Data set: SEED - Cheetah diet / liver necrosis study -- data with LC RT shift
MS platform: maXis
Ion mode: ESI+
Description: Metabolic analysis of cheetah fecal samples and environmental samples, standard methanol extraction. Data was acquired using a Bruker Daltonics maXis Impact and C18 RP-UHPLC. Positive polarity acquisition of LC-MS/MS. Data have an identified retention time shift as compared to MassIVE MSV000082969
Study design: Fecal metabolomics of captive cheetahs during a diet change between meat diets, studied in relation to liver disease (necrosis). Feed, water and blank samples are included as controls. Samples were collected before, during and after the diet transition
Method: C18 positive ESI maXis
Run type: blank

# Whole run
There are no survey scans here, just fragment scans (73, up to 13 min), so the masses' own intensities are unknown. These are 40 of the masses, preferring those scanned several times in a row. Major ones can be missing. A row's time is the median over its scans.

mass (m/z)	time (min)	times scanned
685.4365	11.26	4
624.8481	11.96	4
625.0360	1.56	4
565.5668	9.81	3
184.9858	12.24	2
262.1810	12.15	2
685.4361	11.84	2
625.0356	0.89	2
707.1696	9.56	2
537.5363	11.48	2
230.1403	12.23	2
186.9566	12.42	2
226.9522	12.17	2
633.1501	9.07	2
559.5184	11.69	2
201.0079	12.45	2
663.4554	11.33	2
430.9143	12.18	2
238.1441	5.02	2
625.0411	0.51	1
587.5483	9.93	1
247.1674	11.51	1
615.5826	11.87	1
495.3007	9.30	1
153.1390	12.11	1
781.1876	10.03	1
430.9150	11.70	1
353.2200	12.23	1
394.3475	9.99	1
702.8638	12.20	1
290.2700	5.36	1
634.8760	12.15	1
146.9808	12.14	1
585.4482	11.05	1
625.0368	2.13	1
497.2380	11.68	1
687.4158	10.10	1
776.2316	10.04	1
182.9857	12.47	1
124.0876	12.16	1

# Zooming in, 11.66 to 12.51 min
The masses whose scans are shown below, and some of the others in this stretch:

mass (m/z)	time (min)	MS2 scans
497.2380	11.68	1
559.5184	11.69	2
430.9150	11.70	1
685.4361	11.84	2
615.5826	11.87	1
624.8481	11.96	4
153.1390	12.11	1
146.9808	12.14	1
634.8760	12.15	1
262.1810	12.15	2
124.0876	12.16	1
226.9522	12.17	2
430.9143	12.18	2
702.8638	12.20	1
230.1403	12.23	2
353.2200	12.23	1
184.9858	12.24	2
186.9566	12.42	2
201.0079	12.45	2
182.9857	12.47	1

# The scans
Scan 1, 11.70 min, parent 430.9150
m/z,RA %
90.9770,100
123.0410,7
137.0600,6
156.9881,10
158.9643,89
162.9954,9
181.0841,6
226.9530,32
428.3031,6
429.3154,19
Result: Reads as salt cluster ion. Estimated probability 0.84.

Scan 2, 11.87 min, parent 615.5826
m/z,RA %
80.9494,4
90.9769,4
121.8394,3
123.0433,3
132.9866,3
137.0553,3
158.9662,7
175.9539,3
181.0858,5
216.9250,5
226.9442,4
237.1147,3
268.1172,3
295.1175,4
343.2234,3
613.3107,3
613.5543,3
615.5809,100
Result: Reads as inorganic or metal-containing ion. This scan alone may not settle the call. Estimated probability 0.78.

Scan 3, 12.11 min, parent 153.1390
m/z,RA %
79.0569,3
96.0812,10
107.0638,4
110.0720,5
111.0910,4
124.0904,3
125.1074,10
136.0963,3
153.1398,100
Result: Ion formula C9H17N2+; adduct and structure open. This scan alone may not settle the call. Estimated probability 0.93.
Peak assignments: 153.1398 C9H17N2+ precursor; 125.1074 C7H13N2+ loss of C2H4; 111.0910 C6H11N2+ loss of C3H6; 96.0812 C6H10N+ loss of C3H7N

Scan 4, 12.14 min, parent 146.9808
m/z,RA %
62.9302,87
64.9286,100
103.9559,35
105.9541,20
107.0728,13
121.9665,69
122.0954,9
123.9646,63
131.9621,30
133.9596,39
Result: Reads as inorganic or metal-containing ion. Estimated probability 0.80.

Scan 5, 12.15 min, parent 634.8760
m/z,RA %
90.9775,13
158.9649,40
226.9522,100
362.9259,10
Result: Reads as salt cluster ion. Estimated probability 0.80.

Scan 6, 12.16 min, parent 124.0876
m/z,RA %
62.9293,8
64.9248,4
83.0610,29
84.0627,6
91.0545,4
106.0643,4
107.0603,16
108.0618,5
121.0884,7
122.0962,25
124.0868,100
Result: Ion formula C6H10N3+; adduct and structure open.

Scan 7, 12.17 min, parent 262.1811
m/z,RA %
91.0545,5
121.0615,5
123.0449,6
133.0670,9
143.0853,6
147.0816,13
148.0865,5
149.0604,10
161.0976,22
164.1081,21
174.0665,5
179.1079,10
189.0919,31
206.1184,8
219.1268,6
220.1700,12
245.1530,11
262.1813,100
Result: Ion formula C16H24NO2+; adduct and structure open. This scan alone may not settle the call.

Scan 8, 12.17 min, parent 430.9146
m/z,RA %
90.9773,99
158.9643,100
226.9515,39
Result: Reads as salt cluster ion. Estimated probability 0.84.

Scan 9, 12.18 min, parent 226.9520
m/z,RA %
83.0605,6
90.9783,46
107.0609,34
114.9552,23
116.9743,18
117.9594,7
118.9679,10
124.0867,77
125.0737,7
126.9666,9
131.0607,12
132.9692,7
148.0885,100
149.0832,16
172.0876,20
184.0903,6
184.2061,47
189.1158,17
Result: Reads as salt cluster ion. This scan alone may not settle the call. Estimated probability 0.77.

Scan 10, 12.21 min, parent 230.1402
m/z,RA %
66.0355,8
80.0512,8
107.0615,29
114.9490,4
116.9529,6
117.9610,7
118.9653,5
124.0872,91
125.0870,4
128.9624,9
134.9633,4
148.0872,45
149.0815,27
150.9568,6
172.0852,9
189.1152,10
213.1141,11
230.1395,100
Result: Best ion formula, uncertain: C12H16N5+. This scan alone may not settle the call. Estimated probability 0.88.
Peak assignments: 230.1395 C12H16N5+ precursor; 213.1141 C12H13N4+ loss of NH3; 149.0815 C7H9N4+ loss of C5H7N; 148.0872 C8H10N3+ loss of C4H6N2; 124.0872 C6H10N3+ loss of C6H6N2

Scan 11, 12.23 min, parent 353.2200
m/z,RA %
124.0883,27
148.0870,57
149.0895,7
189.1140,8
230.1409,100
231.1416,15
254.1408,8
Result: Reads as magnesium adduct ion (MgC13H35N3O4S+). This scan alone may not settle the call. Estimated probability 0.69.

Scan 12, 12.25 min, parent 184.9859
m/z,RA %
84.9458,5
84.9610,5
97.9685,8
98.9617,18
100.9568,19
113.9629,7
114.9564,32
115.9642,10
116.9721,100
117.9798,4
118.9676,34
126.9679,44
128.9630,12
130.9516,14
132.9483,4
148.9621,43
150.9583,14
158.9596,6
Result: Reads as inorganic or metal-containing ion. Estimated probability 0.80.

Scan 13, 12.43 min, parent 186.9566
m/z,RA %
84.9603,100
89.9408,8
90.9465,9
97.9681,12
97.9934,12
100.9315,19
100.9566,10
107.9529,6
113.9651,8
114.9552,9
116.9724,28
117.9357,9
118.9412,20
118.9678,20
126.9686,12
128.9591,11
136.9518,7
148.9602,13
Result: Reads as inorganic or metal-containing ion. Estimated probability 0.80.

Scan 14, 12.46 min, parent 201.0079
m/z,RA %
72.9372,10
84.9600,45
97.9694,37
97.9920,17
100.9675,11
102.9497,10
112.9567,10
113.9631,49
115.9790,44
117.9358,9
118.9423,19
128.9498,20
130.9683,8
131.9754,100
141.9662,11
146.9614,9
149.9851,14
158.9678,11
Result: Reads as inorganic or metal-containing ion. Estimated probability 0.80.

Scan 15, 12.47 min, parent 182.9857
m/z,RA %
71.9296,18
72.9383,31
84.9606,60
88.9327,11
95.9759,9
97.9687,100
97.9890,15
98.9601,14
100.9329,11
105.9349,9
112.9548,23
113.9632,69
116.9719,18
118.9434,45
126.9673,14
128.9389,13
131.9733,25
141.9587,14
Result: Reads as inorganic or metal-containing ion. Estimated probability 0.80.

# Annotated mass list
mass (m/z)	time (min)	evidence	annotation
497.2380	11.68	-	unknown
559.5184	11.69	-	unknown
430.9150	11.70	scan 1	probably a salt cluster ion
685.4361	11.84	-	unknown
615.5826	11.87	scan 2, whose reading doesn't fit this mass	unknown
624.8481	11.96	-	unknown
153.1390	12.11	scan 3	probably C9H17N2+
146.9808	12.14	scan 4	probably an inorganic or metal-containing ion
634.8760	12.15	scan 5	probably a salt cluster ion
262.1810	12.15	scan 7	probably C16H24NO2+
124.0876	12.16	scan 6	probably C6H10N3+
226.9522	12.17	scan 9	probably a salt cluster ion
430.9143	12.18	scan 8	probably a salt cluster ion
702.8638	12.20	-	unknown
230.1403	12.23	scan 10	tentatively C12H16N5+
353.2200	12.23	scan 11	probably a magnesium adduct ion
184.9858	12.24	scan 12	probably an inorganic or metal-containing ion
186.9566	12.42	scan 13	probably an inorganic or metal-containing ion
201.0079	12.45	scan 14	probably an inorganic or metal-containing ion
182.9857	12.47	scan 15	probably an inorganic or metal-containing ion